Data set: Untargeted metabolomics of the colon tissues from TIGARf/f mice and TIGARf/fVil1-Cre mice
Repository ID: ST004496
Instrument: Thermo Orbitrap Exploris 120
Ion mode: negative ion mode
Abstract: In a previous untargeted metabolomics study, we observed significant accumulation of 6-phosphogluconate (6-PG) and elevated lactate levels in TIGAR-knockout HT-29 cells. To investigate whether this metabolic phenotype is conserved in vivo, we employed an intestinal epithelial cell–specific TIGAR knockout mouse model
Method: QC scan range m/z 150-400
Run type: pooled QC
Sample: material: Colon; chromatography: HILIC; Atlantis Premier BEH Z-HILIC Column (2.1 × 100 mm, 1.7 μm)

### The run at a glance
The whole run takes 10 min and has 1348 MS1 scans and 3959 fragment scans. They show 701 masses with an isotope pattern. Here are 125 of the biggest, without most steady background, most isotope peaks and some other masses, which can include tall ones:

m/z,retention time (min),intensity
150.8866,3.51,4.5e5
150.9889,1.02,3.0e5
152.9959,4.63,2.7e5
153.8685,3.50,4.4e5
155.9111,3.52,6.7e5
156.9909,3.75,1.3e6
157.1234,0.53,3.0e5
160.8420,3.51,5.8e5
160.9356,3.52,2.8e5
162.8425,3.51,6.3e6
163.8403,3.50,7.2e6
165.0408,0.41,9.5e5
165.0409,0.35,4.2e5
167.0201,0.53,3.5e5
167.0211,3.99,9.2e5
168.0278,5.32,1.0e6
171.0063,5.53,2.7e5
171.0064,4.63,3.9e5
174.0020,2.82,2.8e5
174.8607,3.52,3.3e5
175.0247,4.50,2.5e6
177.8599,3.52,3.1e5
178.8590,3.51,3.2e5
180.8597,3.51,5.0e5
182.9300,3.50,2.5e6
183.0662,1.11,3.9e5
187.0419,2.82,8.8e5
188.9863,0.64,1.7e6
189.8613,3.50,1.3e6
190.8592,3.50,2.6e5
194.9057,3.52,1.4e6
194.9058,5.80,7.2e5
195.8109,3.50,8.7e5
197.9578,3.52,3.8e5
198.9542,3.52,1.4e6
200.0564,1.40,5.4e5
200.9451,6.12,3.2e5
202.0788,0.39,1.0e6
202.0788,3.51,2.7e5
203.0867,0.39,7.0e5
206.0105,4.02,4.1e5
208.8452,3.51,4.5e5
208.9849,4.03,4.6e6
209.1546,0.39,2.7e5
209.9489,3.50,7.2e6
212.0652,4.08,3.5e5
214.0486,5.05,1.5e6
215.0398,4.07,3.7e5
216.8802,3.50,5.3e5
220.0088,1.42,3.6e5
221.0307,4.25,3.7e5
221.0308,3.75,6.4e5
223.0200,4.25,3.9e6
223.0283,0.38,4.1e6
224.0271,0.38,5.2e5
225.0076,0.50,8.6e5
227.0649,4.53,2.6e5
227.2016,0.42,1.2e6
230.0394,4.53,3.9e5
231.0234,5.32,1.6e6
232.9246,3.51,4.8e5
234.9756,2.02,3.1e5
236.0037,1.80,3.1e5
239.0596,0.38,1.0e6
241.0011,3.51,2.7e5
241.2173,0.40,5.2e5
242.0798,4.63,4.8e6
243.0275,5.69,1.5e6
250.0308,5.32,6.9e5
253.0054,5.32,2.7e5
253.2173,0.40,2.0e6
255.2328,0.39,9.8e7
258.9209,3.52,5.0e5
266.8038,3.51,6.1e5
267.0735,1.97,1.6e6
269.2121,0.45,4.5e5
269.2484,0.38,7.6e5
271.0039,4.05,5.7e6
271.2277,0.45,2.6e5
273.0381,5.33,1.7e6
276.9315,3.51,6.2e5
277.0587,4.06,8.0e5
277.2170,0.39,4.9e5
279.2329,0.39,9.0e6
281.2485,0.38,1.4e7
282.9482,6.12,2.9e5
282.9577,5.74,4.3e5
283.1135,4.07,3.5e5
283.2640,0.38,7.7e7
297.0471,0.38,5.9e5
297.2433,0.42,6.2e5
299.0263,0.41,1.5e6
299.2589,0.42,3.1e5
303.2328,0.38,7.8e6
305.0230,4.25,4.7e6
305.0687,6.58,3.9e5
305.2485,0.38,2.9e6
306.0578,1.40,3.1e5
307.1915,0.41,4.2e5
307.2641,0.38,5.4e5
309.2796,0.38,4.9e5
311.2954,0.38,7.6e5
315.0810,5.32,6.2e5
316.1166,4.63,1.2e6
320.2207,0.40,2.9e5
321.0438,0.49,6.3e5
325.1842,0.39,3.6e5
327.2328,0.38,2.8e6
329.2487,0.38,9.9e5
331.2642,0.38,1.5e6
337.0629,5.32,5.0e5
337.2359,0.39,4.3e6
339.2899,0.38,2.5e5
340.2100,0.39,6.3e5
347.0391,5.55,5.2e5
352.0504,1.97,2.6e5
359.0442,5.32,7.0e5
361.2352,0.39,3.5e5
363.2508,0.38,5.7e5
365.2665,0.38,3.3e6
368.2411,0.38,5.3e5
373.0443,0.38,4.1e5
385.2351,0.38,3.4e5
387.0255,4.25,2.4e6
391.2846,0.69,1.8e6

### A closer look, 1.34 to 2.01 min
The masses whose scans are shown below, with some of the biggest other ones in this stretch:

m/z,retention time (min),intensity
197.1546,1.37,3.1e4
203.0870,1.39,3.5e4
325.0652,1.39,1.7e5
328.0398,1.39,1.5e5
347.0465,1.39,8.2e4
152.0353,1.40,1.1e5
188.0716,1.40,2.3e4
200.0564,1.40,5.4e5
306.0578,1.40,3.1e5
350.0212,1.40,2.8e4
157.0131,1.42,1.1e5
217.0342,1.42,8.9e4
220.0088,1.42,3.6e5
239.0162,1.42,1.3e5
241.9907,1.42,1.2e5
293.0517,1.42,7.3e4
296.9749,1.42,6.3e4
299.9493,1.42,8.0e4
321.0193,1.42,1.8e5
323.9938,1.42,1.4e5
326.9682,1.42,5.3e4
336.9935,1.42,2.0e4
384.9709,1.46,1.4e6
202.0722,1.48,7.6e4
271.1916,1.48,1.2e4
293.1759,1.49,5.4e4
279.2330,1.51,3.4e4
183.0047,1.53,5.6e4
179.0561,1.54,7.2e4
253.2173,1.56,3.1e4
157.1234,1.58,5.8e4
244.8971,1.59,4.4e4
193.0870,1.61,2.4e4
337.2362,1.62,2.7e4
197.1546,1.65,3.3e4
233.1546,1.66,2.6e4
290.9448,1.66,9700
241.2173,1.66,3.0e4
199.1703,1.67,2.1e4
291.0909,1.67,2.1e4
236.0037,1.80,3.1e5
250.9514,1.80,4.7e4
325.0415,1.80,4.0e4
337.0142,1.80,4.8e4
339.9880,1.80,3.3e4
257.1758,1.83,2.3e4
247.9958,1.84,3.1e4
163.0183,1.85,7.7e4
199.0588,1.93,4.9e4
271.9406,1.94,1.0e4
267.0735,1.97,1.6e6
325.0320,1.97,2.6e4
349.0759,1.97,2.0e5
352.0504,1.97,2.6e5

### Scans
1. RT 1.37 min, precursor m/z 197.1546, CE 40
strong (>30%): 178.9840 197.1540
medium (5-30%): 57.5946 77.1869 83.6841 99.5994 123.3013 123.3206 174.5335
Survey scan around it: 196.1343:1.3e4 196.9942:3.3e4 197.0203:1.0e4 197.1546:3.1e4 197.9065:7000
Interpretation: Composition C12H21O2-; not identified further. This scan alone may not settle the call. Some main peaks are unassigned, so the spectrum may be mixed. The spectrum may be mixed.

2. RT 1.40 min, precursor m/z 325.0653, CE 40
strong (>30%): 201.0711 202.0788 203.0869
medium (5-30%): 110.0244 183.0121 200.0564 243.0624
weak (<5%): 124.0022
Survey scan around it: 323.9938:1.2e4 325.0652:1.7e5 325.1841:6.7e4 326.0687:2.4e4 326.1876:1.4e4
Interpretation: Formula candidates: C17H13N2O3S-, score 0.81. The first would be C17H14N2O3S as [M-H]-. Under C17H13N2O3S-: fragment formulas: 183.0121 C8H7O3S-, 110.0244 C5H4NO2-. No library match.

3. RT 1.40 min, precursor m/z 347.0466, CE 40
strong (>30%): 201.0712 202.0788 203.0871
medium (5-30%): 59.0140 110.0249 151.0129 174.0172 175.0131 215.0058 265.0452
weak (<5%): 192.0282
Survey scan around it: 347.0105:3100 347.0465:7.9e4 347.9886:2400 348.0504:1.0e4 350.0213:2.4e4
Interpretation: Losses from the precursor: C5H8O4 to 215.0058. No formula scored well. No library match.

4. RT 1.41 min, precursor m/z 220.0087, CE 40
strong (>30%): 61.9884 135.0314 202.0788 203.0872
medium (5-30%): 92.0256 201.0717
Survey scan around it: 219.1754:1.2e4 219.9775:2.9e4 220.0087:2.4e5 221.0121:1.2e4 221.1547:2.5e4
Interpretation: No formula scored well. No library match.

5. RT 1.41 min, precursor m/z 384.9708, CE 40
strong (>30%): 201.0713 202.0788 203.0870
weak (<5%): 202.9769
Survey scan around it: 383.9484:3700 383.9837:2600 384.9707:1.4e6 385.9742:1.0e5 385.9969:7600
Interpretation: Formula candidates: C16H11Cl2O5S-, score 0.17. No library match.

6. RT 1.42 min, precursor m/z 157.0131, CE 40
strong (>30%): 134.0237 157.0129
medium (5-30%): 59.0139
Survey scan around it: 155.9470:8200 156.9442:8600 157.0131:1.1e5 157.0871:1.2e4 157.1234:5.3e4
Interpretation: Tentatively Hypoxanthine, Oc1ncnc2nc[nH]c12 (C5H4N4O, [M+Na-2H]-). This ion alone may not settle the call. Confidence 0.55.

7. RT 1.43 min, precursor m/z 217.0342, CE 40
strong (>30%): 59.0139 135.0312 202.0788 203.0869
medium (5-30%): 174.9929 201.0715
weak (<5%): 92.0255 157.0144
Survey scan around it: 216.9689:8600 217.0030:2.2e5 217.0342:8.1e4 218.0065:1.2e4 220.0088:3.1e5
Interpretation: Elutes with scan 6, and together they fit one molecule, C5H4N4O, as [M+Na-2H]- there and [M-H+CH3COONa]- here. From this scan alone: No formula scored well. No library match. The spectrum may be mixed.

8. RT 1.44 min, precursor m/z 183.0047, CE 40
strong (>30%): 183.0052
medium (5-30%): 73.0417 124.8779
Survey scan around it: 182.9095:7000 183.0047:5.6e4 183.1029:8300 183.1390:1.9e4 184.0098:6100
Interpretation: Composition C6H3N2O5-; not identified further. This scan alone may not settle the call.

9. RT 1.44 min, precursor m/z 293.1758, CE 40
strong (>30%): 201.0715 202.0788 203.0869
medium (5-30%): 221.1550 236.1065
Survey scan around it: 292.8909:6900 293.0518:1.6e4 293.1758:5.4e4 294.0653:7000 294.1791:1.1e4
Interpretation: Tentative composition C17H25O4-. Some main peaks are unassigned, so the spectrum may be mixed.

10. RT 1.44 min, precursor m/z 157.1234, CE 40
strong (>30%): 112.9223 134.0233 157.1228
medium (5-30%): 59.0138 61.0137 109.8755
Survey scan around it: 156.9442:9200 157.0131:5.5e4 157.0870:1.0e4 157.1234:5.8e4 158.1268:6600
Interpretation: Likely formula C9H18O2 ([M-H]-, ion C9H17O2-). The spectrum may be mixed.

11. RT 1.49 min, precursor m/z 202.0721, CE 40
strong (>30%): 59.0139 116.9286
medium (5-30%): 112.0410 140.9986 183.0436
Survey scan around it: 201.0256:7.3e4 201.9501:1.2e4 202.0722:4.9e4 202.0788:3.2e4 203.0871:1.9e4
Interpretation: No formula scored well. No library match. The spectrum may be mixed.

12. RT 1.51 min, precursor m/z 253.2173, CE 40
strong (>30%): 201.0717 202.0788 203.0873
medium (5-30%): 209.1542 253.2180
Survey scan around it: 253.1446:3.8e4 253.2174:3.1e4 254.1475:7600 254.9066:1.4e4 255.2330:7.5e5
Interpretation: Likely formula C16H30O2 ([M-H]-, ion C16H29O2-). Some main peaks are unassigned, so the spectrum may be mixed. The spectrum may be mixed.

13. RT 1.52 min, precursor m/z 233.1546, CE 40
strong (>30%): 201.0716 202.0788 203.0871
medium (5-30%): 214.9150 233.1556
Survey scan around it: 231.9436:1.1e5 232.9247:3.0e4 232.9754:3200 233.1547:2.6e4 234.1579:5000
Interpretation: Tentative composition C15H21O2-. Some main peaks are unassigned, so the spectrum may be mixed. The spectrum may be mixed.

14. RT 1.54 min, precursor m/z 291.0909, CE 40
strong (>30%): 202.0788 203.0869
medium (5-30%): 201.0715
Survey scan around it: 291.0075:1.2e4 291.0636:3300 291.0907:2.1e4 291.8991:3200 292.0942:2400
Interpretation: Formula candidates: C14H16N2O3P-, score 0.13. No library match.

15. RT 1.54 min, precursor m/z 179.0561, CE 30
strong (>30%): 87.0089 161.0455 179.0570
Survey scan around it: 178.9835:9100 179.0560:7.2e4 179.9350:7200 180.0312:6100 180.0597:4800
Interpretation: Likely formula C6H12O6 ([M-H]-, ion C6H11O6-). This scan alone may not settle the call. Confidence 0.89.
Peak assignments: 87.0089: C3H3O3-; 161.0455: C6H9O5-; 179.0570: C6H11O6- (precursor)
Structure candidates for C6H12O6 [M-H]-, most likely first: 0.31 myo-Inositol, OC1C(O)C(O)C(O)C(O)C1O; 0.69 none of these

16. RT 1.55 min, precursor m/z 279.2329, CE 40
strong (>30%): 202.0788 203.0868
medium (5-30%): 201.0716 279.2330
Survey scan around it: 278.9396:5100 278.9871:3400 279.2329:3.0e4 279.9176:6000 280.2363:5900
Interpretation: Tentative composition C18H31O2-. Some main peaks are unassigned, so the spectrum may be mixed.

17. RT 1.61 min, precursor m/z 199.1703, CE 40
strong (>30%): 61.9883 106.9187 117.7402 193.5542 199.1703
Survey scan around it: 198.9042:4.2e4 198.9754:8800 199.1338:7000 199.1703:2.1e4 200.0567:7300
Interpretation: Tentative composition C12H23O2-. Some main peaks are unassigned, so the spectrum may be mixed. The spectrum may be mixed.

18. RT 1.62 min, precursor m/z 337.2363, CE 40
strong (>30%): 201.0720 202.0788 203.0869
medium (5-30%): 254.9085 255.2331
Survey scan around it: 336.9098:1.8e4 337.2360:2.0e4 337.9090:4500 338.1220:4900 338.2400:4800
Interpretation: Tentative composition C20H33O4-. Some main peaks are unassigned, so the spectrum may be mixed. The spectrum may be mixed.

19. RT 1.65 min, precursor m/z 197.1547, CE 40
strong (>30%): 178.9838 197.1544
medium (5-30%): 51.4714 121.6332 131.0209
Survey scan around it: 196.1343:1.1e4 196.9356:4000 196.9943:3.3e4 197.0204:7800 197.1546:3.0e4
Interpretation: Composition C12H21O2-; not identified further. This scan alone may not settle the call. Some main peaks are unassigned, so the spectrum may be mixed. The spectrum may be mixed.

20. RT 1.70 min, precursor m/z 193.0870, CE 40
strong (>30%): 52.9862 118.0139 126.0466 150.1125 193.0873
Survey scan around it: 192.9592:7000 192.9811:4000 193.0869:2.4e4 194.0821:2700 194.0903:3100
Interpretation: Tentative composition C11H13O3-.

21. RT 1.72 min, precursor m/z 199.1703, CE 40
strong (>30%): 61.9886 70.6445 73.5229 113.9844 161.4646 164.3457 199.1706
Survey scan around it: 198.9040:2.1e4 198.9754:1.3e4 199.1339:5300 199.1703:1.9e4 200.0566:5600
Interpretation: Tentative composition C12H23O2-. This scan alone may not settle the call. Some main peaks are unassigned, so the spectrum may be mixed. The spectrum may be mixed.

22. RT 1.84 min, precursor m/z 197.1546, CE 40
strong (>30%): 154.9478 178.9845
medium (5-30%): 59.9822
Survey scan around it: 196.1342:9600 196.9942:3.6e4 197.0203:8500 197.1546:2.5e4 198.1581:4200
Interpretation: Composition C12H21O2-; not identified further. Some main peaks are unassigned, so the spectrum may be mixed. The spectrum may be mixed.

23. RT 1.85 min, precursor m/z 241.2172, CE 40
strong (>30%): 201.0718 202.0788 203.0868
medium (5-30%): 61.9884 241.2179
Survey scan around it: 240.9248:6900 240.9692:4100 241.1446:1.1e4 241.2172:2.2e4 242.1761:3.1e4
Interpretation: Composition C15H29O2-; not identified further. Some main peaks are unassigned, so the spectrum may be mixed. The spectrum may be mixed.

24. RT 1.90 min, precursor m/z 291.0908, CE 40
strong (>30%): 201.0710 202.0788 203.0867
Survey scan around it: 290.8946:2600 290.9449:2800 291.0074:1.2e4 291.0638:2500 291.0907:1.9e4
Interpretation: Formula candidates: C14H16N2O3P-, score 0.34. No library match. The spectrum may be mixed.

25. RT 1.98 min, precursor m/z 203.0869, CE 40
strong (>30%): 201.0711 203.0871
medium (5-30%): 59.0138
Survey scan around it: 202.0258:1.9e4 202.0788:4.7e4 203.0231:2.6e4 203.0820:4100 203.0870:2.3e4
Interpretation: Tentative composition C16H11-. May be an in-source fragment. The spectrum may be mixed.

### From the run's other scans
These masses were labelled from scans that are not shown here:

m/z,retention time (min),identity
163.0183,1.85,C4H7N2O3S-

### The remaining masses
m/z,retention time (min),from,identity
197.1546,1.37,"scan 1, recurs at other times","probably C12H21O2- (the spectrum may be mixed) (perhaps background, or a peak's tail)"
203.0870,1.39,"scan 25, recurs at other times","tentatively C16H11- (the spectrum may be mixed) (perhaps background, or a peak's tail)"
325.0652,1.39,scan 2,no label
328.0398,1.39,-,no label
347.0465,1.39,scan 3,no label
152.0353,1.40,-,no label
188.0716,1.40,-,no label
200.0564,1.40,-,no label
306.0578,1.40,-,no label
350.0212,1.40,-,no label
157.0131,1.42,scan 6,"tentatively Hypoxanthine, C5H4N4O [M+Na-2H]-"
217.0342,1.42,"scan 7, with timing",probably [M-H+CH3COONa]- of the molecule that gives 157.0131 (tentatively Hypoxanthine)
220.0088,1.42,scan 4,no label
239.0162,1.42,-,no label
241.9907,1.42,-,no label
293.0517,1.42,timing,probably [2M+Na-2H]- of the molecule that gives 157.0131 (tentatively Hypoxanthine)
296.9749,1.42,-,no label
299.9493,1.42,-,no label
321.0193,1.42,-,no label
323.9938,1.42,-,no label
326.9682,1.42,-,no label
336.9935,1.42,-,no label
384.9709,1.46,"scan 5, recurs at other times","no label (perhaps background, or a peak's tail)"
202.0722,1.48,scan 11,no label
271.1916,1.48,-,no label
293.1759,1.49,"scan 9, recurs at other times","tentatively C17H25O4- (the spectrum may be mixed) (perhaps background, or a peak's tail)"
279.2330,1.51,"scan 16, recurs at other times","tentatively C18H31O2- (the spectrum may be mixed) (perhaps background, or a peak's tail)"
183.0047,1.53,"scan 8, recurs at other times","probably C6H3N2O5- (perhaps background, or a peak's tail)"
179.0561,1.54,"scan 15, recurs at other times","probably C6H12O6 [M-H]- (perhaps background, or a peak's tail)"
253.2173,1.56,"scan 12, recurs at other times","probably C16H30O2 [M-H]- (the spectrum may be mixed) (perhaps background, or a peak's tail)"
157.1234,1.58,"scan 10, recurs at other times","probably C9H18O2 [M-H]- (the spectrum may be mixed) (perhaps background, or a peak's tail)"
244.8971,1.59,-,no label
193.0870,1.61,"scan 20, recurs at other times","tentatively C11H13O3- (perhaps background, or a peak's tail)"
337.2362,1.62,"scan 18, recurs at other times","tentatively C20H33O4- (the spectrum may be mixed) (perhaps background, or a peak's tail)"
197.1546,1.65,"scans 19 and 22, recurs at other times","probably C12H21O2- (the spectrum may be mixed) (perhaps background, or a peak's tail)"
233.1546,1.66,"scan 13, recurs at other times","tentatively C15H21O2- (the spectrum may be mixed) (perhaps background, or a peak's tail)"
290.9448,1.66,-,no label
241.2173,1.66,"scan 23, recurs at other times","probably C15H29O2- (the spectrum may be mixed) (perhaps background, or a peak's tail)"
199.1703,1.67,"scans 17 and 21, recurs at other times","tentatively C12H23O2- (the spectrum may be mixed) (perhaps background, or a peak's tail)"
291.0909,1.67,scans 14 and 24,no label
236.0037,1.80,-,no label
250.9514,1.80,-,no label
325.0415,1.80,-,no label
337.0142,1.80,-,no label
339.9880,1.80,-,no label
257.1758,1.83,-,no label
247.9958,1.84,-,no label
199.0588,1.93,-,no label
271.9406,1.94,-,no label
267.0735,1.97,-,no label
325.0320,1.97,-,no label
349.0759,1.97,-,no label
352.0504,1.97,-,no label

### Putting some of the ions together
- At 1.42 min, 3 masses probably come from one molecule, tentatively Hypoxanthine (C5H4N4O): 157.0131 [M+Na-2H]-, 217.0342 [M-H+CH3COONa]- and 293.0517 [2M+Na-2H]-.